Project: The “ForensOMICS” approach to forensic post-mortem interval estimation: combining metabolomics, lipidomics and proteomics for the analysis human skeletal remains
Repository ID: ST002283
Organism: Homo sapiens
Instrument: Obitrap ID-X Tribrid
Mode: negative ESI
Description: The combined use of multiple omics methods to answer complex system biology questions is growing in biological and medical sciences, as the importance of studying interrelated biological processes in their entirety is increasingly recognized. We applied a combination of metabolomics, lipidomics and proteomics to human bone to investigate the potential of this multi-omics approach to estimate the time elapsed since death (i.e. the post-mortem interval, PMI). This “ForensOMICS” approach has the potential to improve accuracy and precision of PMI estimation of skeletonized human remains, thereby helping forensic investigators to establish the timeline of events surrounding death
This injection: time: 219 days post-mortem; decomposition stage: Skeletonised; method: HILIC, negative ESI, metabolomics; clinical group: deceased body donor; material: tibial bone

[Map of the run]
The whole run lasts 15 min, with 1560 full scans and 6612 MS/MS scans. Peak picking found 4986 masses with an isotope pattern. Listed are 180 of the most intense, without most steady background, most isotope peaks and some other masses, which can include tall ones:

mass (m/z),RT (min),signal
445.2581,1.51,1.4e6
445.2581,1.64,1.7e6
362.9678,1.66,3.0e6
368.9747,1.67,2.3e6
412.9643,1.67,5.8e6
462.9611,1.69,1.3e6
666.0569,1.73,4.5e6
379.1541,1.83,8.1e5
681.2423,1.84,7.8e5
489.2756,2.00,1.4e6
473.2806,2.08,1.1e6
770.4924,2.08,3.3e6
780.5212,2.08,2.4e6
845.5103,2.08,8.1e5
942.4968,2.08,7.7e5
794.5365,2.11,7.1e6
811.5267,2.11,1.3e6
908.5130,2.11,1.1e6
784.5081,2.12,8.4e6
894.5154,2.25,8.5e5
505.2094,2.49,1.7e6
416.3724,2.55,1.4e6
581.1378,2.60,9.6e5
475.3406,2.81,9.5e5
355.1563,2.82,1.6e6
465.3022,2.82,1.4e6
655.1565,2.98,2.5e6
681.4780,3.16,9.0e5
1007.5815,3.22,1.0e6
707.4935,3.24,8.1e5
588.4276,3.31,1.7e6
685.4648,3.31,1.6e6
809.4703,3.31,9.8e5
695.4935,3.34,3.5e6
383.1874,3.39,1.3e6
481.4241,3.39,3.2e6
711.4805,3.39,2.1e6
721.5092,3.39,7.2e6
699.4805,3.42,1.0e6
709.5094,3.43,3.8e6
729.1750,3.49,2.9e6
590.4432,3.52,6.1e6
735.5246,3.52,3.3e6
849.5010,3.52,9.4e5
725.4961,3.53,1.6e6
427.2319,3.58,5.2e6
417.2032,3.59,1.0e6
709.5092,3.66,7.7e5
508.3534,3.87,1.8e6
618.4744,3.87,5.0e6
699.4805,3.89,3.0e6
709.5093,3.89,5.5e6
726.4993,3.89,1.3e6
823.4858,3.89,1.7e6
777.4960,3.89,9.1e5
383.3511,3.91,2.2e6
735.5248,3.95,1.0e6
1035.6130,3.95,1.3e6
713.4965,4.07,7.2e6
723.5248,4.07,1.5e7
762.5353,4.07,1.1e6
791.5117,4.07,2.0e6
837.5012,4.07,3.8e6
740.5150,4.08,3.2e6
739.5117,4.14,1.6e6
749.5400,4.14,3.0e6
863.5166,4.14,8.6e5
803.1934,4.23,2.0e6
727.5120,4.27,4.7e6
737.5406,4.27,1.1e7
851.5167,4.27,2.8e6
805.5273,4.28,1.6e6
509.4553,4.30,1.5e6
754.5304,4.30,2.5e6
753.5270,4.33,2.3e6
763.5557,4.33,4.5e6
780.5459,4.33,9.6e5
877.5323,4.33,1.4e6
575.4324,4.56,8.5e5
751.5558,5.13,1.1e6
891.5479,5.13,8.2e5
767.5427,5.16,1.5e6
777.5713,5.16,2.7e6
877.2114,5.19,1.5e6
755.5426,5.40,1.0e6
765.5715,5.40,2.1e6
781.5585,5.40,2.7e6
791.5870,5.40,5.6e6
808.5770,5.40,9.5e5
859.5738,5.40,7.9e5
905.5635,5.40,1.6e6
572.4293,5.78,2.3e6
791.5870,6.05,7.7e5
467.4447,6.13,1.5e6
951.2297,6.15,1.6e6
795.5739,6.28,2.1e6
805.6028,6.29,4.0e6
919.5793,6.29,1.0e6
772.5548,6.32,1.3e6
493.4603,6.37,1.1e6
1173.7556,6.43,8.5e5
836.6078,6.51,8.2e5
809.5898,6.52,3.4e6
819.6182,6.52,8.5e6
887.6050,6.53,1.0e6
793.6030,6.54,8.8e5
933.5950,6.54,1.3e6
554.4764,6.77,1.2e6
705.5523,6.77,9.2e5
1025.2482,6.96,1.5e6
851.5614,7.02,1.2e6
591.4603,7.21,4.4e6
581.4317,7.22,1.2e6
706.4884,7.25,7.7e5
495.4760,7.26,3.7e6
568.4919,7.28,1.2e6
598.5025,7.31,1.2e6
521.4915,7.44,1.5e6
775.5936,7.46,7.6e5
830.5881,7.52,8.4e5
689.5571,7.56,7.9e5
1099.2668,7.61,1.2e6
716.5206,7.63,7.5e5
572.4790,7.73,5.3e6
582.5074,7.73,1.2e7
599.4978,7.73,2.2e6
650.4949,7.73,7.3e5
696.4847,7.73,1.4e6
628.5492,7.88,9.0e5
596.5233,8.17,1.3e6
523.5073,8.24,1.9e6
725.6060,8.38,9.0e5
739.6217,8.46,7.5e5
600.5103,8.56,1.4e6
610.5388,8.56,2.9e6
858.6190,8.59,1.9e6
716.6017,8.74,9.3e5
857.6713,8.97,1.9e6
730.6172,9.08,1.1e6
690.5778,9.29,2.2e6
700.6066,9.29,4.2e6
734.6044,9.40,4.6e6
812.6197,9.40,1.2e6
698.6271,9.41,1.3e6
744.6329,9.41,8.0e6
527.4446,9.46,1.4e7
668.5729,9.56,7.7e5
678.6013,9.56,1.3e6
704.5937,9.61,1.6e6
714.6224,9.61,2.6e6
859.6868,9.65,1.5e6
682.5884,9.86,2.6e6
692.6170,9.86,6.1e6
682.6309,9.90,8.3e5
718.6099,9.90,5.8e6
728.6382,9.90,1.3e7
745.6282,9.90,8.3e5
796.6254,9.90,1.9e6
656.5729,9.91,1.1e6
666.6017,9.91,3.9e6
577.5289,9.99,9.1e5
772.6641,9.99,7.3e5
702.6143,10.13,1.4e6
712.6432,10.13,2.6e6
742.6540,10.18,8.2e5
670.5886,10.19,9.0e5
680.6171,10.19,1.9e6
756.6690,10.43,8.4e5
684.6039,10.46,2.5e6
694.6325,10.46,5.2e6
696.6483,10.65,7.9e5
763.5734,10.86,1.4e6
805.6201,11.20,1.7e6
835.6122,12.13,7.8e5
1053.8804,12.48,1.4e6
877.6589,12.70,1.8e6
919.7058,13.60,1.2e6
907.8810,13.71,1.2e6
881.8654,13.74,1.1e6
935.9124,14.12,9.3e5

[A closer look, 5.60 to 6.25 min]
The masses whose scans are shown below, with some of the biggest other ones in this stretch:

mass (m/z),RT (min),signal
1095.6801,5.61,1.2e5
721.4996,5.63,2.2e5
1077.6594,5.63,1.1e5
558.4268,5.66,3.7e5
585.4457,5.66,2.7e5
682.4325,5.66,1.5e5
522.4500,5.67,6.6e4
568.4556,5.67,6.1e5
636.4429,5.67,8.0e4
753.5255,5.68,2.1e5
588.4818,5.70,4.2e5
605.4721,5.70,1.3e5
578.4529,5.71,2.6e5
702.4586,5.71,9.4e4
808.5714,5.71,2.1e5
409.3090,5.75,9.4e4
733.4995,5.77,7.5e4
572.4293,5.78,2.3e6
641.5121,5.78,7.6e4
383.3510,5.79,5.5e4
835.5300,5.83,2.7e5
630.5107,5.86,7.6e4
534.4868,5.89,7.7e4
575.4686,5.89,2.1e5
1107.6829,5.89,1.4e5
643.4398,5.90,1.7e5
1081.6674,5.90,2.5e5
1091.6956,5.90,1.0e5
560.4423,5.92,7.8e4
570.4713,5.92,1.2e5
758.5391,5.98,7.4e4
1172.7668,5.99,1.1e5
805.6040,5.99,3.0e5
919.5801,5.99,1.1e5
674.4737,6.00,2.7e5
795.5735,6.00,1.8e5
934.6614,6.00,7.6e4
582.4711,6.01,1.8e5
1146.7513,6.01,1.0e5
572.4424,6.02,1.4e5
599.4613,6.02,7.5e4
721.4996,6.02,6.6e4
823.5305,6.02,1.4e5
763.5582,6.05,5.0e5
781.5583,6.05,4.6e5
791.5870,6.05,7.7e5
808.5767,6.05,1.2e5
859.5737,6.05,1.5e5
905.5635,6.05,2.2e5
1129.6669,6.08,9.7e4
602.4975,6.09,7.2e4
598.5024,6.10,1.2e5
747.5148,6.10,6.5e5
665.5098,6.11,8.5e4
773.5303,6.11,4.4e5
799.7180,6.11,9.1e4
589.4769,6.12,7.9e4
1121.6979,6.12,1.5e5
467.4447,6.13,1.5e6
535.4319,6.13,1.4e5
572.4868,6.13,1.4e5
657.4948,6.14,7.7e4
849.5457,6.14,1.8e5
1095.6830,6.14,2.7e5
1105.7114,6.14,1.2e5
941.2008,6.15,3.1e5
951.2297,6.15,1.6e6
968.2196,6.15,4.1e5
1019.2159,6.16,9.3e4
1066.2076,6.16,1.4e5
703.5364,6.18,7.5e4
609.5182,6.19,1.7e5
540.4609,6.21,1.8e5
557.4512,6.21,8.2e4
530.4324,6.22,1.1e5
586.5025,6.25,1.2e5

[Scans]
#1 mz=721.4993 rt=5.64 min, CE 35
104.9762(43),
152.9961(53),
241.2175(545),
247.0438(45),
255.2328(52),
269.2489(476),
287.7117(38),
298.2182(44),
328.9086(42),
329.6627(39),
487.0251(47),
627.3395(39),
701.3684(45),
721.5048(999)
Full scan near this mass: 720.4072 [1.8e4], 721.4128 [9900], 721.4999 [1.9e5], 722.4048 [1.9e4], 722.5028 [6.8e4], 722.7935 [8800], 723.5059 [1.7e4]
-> Fragments are those of a phosphatidylglycerol (or its isomer BMP). Mass fits PG 15:0_17:0, C38H75O10P, as [M-H]-.
Peak formulas, by exact mass:
152.9961 C3H6O5P-
241.2175 C15H29O2-
255.2328 C16H31O2-
269.2489 C17H33O2-
721.5048 C38H74O10P- (precursor)

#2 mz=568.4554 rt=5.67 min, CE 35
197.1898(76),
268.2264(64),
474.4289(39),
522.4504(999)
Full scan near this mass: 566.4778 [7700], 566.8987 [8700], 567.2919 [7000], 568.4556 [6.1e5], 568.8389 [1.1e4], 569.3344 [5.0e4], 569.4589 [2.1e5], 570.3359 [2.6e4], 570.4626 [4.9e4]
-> The ion is C33H62NO6-. Estimated probability 1.00.
Peak formulas, by exact mass:
197.1898 C13H25O-
268.2264 C16H30NO2-
522.4504 C32H60NO4-

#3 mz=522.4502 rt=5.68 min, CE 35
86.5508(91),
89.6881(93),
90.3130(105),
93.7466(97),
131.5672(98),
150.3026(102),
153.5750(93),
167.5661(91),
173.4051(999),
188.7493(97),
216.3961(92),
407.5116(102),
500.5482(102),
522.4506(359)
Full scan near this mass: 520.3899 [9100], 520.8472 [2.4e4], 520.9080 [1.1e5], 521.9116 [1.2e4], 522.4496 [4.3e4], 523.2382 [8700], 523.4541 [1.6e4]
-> Comes out with scan 2, and together they fit one molecule, C32H61NO4, as [M+HCOO]- there and [M-H]- here. The ion is then C32H60NO4-.

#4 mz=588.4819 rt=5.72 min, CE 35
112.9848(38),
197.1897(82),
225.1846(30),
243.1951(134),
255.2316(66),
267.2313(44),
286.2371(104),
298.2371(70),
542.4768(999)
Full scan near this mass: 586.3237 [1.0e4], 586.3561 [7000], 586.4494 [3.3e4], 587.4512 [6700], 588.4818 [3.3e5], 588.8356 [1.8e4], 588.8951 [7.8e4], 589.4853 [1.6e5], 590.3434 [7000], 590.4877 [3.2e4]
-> The ion is C33H66NO7-. Estimated probability 1.00. Likely class: Sphingolipids.
Peak formulas, by exact mass:
197.1897 C13H25O-
243.1951 C14H27O3-
255.2316 C16H31O2-
267.2313 C17H31O2-
286.2371 C16H32NO3-
298.2371 C17H32NO3-
542.4768 C32H64NO5-

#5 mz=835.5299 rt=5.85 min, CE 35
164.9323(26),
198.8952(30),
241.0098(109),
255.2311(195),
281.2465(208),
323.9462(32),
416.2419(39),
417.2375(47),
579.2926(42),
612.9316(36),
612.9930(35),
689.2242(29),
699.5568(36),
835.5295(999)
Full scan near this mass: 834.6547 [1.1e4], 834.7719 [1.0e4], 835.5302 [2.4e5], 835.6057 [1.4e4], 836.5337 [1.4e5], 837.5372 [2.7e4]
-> PI 16:0_18:1, C43H81O13P, [M-H]-; phosphatidylinositol by its class-specific fragments. Chain lengths come from the fragments; sn-positions and double-bond positions are open.
Peak formulas, by exact mass:
241.0098 C6H10O8P-
255.2311 C16H31O2-
281.2465 C18H33O2-
579.2926 C27H48O11P-
835.5295 C43H80O13P- (precursor)

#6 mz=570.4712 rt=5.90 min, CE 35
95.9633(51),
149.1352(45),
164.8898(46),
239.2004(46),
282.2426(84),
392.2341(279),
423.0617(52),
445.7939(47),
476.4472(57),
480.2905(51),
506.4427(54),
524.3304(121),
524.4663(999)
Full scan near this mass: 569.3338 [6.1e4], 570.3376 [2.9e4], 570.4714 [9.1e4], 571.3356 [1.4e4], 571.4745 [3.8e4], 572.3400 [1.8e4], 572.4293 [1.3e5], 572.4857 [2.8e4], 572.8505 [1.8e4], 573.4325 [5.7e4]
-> Ion formula probably C33H64NO6-. Estimated probability 0.71.
Peak formulas, by exact mass:
239.2004 C15H27O2-
282.2426 C17H32NO2-
476.4472 C31H58NO2-
506.4427 C28H60NO6-
524.4663 C32H62NO4-

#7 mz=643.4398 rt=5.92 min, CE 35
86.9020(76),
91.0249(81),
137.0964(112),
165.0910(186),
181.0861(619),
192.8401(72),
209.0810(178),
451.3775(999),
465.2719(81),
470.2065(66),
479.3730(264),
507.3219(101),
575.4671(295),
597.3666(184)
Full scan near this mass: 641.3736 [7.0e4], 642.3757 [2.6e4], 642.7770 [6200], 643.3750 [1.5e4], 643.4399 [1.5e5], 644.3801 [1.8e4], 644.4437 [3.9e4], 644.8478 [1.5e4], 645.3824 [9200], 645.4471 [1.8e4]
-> Ion formula probably C35H63O10-. Estimated probability 0.61.
Peak formulas, by exact mass:
137.0964 C9H13O-
165.0910 C10H13O2-
181.0861 C10H13O3-
209.0810 C11H13O4-
451.3775 C28H51O4-
465.2719 C22H41O10-
479.3730 C29H51O5-

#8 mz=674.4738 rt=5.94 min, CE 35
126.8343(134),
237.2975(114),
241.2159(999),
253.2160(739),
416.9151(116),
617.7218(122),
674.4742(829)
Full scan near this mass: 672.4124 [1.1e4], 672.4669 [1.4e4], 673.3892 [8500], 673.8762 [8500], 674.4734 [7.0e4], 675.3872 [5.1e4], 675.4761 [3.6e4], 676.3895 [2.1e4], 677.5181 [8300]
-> Ion C36H69NO8P-, likely [M-H]- of C36H70NO8P; structure open. Estimated probability 0.75.
Peak formulas, by exact mass:
241.2159 C15H29O2-
253.2160 C16H29O2-
674.4742 C36H69NO8P- (precursor)

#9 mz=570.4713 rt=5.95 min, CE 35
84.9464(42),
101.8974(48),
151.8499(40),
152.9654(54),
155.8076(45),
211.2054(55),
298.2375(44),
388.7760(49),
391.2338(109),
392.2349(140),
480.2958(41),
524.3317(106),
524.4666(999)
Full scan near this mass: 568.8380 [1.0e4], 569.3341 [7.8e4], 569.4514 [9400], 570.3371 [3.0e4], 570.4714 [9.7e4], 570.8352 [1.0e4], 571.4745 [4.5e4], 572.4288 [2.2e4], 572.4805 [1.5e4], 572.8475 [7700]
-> Ion formula probably C33H64NO6-. Estimated probability 0.71.
Peak formulas, by exact mass:
211.2054 C14H27O-
298.2375 C17H32NO3-
524.4666 C32H62NO4-

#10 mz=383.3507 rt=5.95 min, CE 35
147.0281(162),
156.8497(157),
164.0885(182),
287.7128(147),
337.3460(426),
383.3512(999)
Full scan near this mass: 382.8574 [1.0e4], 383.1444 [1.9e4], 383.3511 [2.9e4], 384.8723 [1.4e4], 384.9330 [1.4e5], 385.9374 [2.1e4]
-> Ion formula probably C24H47O3-.

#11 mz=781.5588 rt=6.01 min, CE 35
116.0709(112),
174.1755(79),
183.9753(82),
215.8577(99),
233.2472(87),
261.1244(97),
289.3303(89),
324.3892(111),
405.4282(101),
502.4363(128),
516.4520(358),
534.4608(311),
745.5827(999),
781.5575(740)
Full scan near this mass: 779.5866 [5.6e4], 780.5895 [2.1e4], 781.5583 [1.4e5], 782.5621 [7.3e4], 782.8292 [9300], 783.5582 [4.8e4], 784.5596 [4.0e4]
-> Neutral losses: HCl to 745.5827.

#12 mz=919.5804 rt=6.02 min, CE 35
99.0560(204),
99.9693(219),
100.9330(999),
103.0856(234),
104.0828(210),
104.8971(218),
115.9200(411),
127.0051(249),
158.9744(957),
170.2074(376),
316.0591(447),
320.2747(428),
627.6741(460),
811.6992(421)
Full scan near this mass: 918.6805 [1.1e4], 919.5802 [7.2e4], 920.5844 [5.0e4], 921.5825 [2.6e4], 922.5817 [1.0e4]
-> No annotation.

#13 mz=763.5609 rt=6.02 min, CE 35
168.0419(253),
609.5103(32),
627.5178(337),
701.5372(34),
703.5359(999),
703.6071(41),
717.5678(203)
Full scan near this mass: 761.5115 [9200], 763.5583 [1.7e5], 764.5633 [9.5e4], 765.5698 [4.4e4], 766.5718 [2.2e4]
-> Ion formula probably C40H80N2O9P-. A better scan would help confirm this. Estimated probability 0.76.
Peak formulas, by exact mass:
168.0419 C4H11NO4P-
703.5359 C38H76N2O7P-

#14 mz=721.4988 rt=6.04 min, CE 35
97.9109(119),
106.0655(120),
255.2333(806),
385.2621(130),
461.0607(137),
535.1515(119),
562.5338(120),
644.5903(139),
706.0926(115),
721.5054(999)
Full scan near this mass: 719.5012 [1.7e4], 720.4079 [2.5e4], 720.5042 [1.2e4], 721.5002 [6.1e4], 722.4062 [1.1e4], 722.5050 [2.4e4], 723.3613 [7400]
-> Ion formula probably C38H74O10P-.
Peak formulas, by exact mass:
255.2333 C16H31O2-
721.5054 C38H74O10P- (precursor)

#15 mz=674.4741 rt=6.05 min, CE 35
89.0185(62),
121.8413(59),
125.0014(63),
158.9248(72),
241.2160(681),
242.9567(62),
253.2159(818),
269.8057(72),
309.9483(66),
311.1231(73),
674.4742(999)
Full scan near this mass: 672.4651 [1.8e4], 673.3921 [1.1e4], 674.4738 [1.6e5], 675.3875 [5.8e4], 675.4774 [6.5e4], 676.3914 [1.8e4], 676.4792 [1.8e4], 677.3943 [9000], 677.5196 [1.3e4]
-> Ion C36H69NO8P-, likely [M-H]- of C36H70NO8P; structure open. Estimated probability 0.75.
Peak formulas, by exact mass:
125.0014 C2H6O4P-
241.2160 C15H29O2-
253.2159 C16H29O2-
311.1231 C12H24O7P-
674.4742 C36H69NO8P- (precursor)

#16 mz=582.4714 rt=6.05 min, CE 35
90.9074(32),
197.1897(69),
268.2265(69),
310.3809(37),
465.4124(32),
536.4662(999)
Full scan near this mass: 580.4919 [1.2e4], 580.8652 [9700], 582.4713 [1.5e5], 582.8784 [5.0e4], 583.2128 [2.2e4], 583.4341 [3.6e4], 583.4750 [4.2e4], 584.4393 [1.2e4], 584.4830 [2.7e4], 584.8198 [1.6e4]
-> The ion is C34H64NO6-. Estimated probability 0.99.
Peak formulas, by exact mass:
197.1897 C13H25O-
268.2265 C16H30NO2-
536.4662 C33H62NO4-

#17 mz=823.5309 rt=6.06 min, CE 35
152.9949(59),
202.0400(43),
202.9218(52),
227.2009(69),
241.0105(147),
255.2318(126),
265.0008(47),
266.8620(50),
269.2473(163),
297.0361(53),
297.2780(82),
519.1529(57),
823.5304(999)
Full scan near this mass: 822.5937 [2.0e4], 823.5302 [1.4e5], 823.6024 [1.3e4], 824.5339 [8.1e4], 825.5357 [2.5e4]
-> [M-H]- of PI 33:0, C42H81O13P (rule-based lipid annotation). Sum composition; the individual chains are not resolved.
Peak formulas, by exact mass:
152.9949 C3H6O5P-
227.2009 C14H27O2-
241.0105 C6H10O8P-
255.2318 C16H31O2-
269.2473 C17H33O2-
297.2780 C19H37O2-
823.5304 C42H80O13P- (precursor)

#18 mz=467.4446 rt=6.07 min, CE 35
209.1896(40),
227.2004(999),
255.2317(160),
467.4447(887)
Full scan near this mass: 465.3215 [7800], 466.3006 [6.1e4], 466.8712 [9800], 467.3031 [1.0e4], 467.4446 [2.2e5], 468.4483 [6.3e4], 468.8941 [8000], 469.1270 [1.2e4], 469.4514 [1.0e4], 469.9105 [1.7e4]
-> Ion C30H59O3-, likely [M-H]- of C30H60O3; structure open. Estimated probability 0.74.
Ranked candidates for C30H60O3 [M-H]-:
16-hydroxyhexadecyl tetradecanoate, CCCCCCCCCCCCCC(=O)OCCCCCCCCCCCCCCCCO 0.07
2-hydroxyhexadecyl tetradecanoate, CCCCCCCCCCCCCCC(O)COC(=O)CCCCCCCCCCCCC 0.04
not listed 0.89
Peak formulas, by exact mass:
227.2004 C14H27O2-
255.2317 C16H31O2-
467.4447 C30H59O3- (precursor)

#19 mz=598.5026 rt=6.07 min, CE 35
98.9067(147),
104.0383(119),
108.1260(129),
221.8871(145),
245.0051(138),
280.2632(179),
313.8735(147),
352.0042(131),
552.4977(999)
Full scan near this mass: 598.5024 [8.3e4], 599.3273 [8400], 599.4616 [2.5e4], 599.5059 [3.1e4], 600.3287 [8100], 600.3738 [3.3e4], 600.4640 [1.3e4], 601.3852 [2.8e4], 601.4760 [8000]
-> Ion formula probably C35H68NO6-. Estimated probability 0.69.
Peak formulas, by exact mass:
280.2632 C18H34NO-
552.4977 C34H66NO4-

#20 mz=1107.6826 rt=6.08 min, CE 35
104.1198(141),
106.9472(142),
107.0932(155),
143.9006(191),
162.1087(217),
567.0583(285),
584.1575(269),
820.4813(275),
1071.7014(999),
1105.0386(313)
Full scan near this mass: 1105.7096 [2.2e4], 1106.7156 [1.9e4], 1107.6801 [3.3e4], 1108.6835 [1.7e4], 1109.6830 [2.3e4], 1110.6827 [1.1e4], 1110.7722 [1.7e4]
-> Neutral losses: HCl to 1071.7014.

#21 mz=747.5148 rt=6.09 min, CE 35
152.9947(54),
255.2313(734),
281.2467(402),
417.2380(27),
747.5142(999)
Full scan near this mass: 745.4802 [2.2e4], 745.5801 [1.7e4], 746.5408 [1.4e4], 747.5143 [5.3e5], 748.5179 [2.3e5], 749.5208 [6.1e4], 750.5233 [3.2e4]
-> Lipid: PG 16:0_18:1 (C40H77O10P, [M-H]-). Chain lengths come from the fragments; sn-positions and double-bond positions are open.
Peak formulas, by exact mass:
152.9947 C3H6O5P-
255.2313 C16H31O2-
281.2467 C18H33O2-
747.5142 C40H76O10P- (precursor)

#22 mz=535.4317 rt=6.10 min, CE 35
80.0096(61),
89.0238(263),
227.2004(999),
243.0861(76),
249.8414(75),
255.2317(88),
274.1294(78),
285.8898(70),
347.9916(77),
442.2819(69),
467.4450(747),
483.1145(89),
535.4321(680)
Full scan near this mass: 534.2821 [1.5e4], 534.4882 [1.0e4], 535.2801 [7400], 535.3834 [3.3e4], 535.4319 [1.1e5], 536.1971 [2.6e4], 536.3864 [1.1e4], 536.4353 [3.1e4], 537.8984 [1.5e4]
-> Elutes with scan 18, and the two masses fit one molecule, C30H60O3, as [M-H]- there and [M-H+HCOONa]- here. The ion is then C31H60NaO5-.
Peak formulas, by exact mass:
89.0238 C3H5O3-
227.2004 C14H27O2-
255.2317 C16H31O2-
467.4450 C30H59O3-
535.4321 C31H60NaO5- (precursor)

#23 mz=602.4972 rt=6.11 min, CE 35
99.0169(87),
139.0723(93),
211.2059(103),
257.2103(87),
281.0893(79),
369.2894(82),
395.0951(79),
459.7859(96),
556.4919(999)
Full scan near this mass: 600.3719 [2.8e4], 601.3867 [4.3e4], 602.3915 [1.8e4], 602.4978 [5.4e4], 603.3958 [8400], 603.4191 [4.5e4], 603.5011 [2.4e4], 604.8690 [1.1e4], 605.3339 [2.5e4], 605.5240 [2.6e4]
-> Ion formula probably C34H68NO7-. Estimated probability 0.55.
Peak formulas, by exact mass:
211.2059 C14H27O-
257.2103 C15H29O3-
556.4919 C33H66NO5-

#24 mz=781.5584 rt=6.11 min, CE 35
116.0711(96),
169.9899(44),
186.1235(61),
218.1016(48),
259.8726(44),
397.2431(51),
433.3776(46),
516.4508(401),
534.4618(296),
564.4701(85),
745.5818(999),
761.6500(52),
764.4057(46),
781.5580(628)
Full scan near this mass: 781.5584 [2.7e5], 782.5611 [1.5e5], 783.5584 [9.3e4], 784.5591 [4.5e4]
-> Neutral losses: HCl to 745.5818.

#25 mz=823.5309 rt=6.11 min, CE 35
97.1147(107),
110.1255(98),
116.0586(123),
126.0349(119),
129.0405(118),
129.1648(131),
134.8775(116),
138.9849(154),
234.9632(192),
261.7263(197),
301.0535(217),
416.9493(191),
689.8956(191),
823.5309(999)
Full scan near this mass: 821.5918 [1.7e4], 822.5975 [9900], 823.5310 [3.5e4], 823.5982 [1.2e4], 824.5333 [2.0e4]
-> Ion formula probably C42H80O13P-. A better scan would help confirm this.

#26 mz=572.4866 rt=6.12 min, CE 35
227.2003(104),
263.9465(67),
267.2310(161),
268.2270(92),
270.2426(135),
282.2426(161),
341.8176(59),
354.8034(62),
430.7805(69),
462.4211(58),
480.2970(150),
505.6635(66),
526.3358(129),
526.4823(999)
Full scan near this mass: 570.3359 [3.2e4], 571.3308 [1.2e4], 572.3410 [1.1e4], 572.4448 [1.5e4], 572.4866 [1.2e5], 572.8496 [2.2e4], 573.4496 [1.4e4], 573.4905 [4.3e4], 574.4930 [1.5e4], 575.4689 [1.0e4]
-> The ion is C33H66NO6-. A better scan would help confirm this. Estimated probability 0.97.
Peak formulas, by exact mass:
227.2003 C14H27O2-
267.2310 C17H31O2-
268.2270 C16H30NO2-
270.2426 C16H32NO2-
282.2426 C17H32NO2-
526.4823 C32H64NO4-

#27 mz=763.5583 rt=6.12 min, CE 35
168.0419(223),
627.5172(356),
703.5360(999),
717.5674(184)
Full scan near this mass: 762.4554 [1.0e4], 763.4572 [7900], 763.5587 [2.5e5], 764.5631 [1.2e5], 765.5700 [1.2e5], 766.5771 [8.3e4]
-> Ion formula probably C40H80N2O9P-. A better scan would help confirm this. Estimated probability 0.75.
Peak formulas, by exact mass:
168.0419 C4H11NO4P-
703.5360 C38H76N2O7P-

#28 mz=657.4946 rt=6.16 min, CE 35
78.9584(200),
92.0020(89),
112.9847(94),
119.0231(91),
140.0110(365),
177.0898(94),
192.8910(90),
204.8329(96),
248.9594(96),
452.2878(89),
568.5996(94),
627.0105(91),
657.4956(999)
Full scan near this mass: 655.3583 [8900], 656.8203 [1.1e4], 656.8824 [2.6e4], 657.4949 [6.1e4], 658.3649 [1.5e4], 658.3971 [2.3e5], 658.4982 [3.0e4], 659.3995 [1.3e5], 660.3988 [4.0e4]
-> Ion C36H70N2O6P-, likely [M-H]- of C36H71N2O6P; structure open. A better scan would help confirm this. Estimated probability 0.89.
Peak formulas, by exact mass:
78.9584 O3P-
140.0110 C2H7NO4P-
177.0898 C11H13O2-
657.4956 C36H70N2O6P- (precursor)

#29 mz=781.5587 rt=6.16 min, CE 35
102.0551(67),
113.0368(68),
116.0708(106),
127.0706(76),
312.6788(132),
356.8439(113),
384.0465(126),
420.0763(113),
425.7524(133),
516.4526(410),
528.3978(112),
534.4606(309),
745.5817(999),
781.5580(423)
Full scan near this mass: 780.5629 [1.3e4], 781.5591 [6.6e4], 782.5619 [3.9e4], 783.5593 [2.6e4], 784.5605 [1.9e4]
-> Neutral losses: HCl to 745.5817.

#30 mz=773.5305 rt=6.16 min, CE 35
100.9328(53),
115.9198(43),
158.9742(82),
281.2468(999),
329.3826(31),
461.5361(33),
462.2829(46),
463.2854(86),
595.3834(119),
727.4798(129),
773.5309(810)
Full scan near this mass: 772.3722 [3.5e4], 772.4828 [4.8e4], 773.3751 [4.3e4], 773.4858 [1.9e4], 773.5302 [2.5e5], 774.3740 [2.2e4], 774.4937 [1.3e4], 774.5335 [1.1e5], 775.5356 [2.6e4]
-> Ion formula probably C42H78O10P-. A better scan would help confirm this. Estimated probability 0.75.
Peak formulas, by exact mass:
281.2468 C18H33O2-
773.5309 C42H78O10P- (precursor)

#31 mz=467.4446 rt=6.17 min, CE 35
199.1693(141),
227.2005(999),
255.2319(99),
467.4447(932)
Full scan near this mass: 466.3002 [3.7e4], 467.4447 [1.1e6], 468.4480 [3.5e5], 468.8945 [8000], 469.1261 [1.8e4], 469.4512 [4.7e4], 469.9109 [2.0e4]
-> Ion C30H59O3-, likely [M-H]- of C30H60O3; structure open. Estimated probability 0.75.
Ranked candidates for C30H60O3 [M-H]-:
16-hydroxyhexadecyl tetradecanoate, CCCCCCCCCCCCCC(=O)OCCCCCCCCCCCCCCCCO 0.07
2-hydroxyhexadecyl tetradecanoate, CCCCCCCCCCCCCCC(O)COC(=O)CCCCCCCCCCCCC 0.04
not listed 0.89
Peak formulas, by exact mass:
199.1693 C12H23O2-
227.2005 C14H27O2-
255.2319 C16H31O2-
467.4447 C30H59O3- (precursor)

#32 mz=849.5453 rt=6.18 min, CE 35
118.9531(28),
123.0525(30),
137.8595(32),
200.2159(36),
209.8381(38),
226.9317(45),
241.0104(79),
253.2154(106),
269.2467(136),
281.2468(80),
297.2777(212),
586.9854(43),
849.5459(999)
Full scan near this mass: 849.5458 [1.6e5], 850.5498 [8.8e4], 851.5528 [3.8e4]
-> Level 3: PI 35:1 | C44H83O13P | [M-H]-.
Peak formulas, by exact mass:
118.9531 C2O4P-
241.0104 C6H10O8P-
253.2154 C16H29O2-
269.2467 C17H33O2-
281.2468 C18H33O2-
297.2777 C19H37O2-
849.5459 C44H82O13P- (precursor)

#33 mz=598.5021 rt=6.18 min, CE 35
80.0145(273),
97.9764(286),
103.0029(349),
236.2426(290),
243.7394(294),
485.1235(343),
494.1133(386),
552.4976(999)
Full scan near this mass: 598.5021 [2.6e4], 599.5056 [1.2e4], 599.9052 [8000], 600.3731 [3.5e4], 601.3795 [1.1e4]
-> Ion formula probably C35H68NO6-. Estimated probability 0.69.
Peak formulas, by exact mass:
80.0145 C4H2NO-
103.0029 C3H3O4-
552.4976 C34H66NO4-

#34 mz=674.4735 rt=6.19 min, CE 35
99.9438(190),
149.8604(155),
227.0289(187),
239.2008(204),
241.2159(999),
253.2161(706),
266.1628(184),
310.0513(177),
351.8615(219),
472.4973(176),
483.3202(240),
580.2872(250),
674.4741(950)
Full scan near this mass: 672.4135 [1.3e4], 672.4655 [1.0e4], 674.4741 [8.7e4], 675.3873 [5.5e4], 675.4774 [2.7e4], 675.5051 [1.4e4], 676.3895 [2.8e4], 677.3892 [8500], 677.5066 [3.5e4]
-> A weak lead: PE 31:1, C36H70NO8P, [M-H]-. Estimated probability 0.53.
Peak formulas, by exact mass:
239.2008 C15H27O2-
241.2159 C15H29O2-
253.2161 C16H29O2-
483.3202 C27H48O5P-
674.4741 C36H69NO8P- (precursor)

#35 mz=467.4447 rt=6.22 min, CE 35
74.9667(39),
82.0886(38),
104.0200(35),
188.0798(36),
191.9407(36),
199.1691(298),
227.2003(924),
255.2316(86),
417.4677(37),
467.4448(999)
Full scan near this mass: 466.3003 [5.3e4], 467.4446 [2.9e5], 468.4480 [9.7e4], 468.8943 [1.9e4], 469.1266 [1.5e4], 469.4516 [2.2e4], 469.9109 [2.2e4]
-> Ion C30H59O3-, likely [M-H]- of C30H60O3; structure open. Estimated probability 0.74.
Ranked candidates for C30H60O3 [M-H]-:
16-hydroxyhexadecyl tetradecanoate, CCCCCCCCCCCCCC(=O)OCCCCCCCCCCCCCCCCO 0.07
2-hydroxyhexadecyl tetradecanoate, CCCCCCCCCCCCCCC(O)COC(=O)CCCCCCCCCCCCC 0.04
not listed 0.89
Peak formulas, by exact mass:
199.1691 C12H23O2-
227.2003 C14H27O2-
255.2316 C16H31O2-
467.4448 C30H59O3- (precursor)

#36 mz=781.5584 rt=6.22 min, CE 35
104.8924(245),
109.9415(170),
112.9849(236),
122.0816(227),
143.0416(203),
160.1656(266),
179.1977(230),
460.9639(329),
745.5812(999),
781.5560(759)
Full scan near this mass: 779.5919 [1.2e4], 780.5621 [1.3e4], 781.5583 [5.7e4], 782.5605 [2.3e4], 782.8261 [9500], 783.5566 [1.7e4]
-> Neutral losses: HCl to 745.5812.

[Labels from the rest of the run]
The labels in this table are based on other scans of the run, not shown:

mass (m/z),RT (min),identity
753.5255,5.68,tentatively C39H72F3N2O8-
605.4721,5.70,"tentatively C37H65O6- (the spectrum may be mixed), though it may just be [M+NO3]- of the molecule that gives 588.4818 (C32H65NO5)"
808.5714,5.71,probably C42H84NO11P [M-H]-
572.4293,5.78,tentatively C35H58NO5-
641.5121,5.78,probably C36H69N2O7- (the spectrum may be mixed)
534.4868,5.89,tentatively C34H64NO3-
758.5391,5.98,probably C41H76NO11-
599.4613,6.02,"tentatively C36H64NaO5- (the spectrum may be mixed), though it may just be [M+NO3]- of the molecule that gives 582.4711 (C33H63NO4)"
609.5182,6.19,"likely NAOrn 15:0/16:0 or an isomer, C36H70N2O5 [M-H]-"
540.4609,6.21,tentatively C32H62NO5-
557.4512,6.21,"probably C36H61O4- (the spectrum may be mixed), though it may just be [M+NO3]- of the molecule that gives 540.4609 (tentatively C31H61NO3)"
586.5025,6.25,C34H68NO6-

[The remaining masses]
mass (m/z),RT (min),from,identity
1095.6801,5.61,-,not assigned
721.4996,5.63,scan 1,"PG 15:0_17:0 or its isomer BMP, C38H75O10P [M-H]-"
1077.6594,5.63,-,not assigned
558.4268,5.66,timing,probably [M+Cl]- of the molecule that gives 568.4556 (C32H61NO4)
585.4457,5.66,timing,probably [M+NO3]- of the molecule that gives 568.4556 (C32H61NO4)
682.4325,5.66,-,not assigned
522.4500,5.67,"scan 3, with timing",probably [M-H]- of the molecule that gives 568.4556 (C32H61NO4)
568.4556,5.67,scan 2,"C33H62NO6-, which with 522.4500, 558.4268, 585.4457 and 636.4429 fits [M+HCOO]- of C32H61NO4"
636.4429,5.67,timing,probably [M+HCOO+HCOONa]- of the molecule that gives 568.4556 (C32H61NO4)
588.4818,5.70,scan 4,"C33H66NO7-, which with 578.4529 fits [M+HCOO]- of C32H65NO5"
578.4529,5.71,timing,probably [M+Cl]- of the molecule that gives 588.4818 (C32H65NO5)
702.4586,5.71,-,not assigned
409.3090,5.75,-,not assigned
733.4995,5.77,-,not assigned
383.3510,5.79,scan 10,tentatively C24H47O3-
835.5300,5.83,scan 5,"PI 16:0_18:1, C43H81O13P [M-H]-"
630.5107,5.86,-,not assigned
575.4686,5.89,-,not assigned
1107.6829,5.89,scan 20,not assigned
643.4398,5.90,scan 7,tentatively C35H63O10-
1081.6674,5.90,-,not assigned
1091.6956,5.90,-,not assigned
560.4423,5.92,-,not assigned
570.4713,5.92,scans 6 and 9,tentatively C33H64NO6-
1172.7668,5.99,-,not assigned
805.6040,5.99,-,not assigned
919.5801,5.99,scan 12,not assigned
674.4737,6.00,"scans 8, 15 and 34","tentatively PE 31:1, C36H70NO8P [M-H]-"
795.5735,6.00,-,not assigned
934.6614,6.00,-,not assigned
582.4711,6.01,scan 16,"C34H64NO6-, which with 572.4424 fits [M+HCOO]- of C33H63NO4"
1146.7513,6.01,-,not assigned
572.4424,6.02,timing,probably [M+Cl]- of the molecule that gives 582.4711 (C33H63NO4)
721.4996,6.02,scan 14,tentatively C38H74O10P-
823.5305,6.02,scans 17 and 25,"PI 33:0, C42H81O13P [M-H]-"
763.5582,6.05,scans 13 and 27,tentatively C40H80N2O9P-
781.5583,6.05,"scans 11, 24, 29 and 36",not assigned
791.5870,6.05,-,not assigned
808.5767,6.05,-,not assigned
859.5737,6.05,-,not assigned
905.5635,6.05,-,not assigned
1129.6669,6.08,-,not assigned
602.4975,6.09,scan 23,tentatively C34H68NO7-
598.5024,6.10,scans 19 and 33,tentatively C35H68NO6-
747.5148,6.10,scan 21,"PG 16:0_18:1 or its isomer BMP, C40H77O10P [M-H]-"
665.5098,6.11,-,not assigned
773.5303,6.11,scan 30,tentatively C42H78O10P-
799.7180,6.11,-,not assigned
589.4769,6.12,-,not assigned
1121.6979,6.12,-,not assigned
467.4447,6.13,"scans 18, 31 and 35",probably C30H60O3 [M-H]-
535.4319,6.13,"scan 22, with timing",probably [M-H+HCOONa]- of the molecule that gives 467.4447 (C30H60O3)
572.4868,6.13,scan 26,probably C33H66NO6-
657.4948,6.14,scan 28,probably C36H71N2O6P [M-H]-
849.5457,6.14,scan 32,"PI 35:1, C44H83O13P [M-H]-"
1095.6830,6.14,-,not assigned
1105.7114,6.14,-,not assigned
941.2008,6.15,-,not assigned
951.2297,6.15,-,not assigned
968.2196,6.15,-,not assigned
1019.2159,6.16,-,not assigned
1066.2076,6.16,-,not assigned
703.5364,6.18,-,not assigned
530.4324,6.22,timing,probably [M+Cl]- of the molecule that gives 540.4609 (tentatively C31H61NO3)

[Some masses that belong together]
- At 5.67 min, 5 masses probably come from one molecule, C32H61NO4: 568.4556 [M+HCOO]-, 522.4500 [M-H]-, 558.4268 [M+Cl]-, 585.4457 [M+NO3]- and 636.4429 [M+HCOO+HCOONa]-.
- At 5.70 min, 2 masses probably come from one molecule, C32H65NO5: 588.4818 [M+HCOO]- and 578.4529 [M+Cl]-.
- At 6.01 min, 2 masses probably come from one molecule, C33H63NO4: 582.4711 [M+HCOO]- and 572.4424 [M+Cl]-.
- At 6.13 min, 2 masses probably come from one molecule, C30H60O3: 467.4447 [M-H]- and 535.4319 [M-H+HCOONa]-.
- At 6.21 min, 2 masses probably come from one molecule, C31H61NO3: 540.4609 [M+HCOO]- and 530.4324 [M+Cl]-.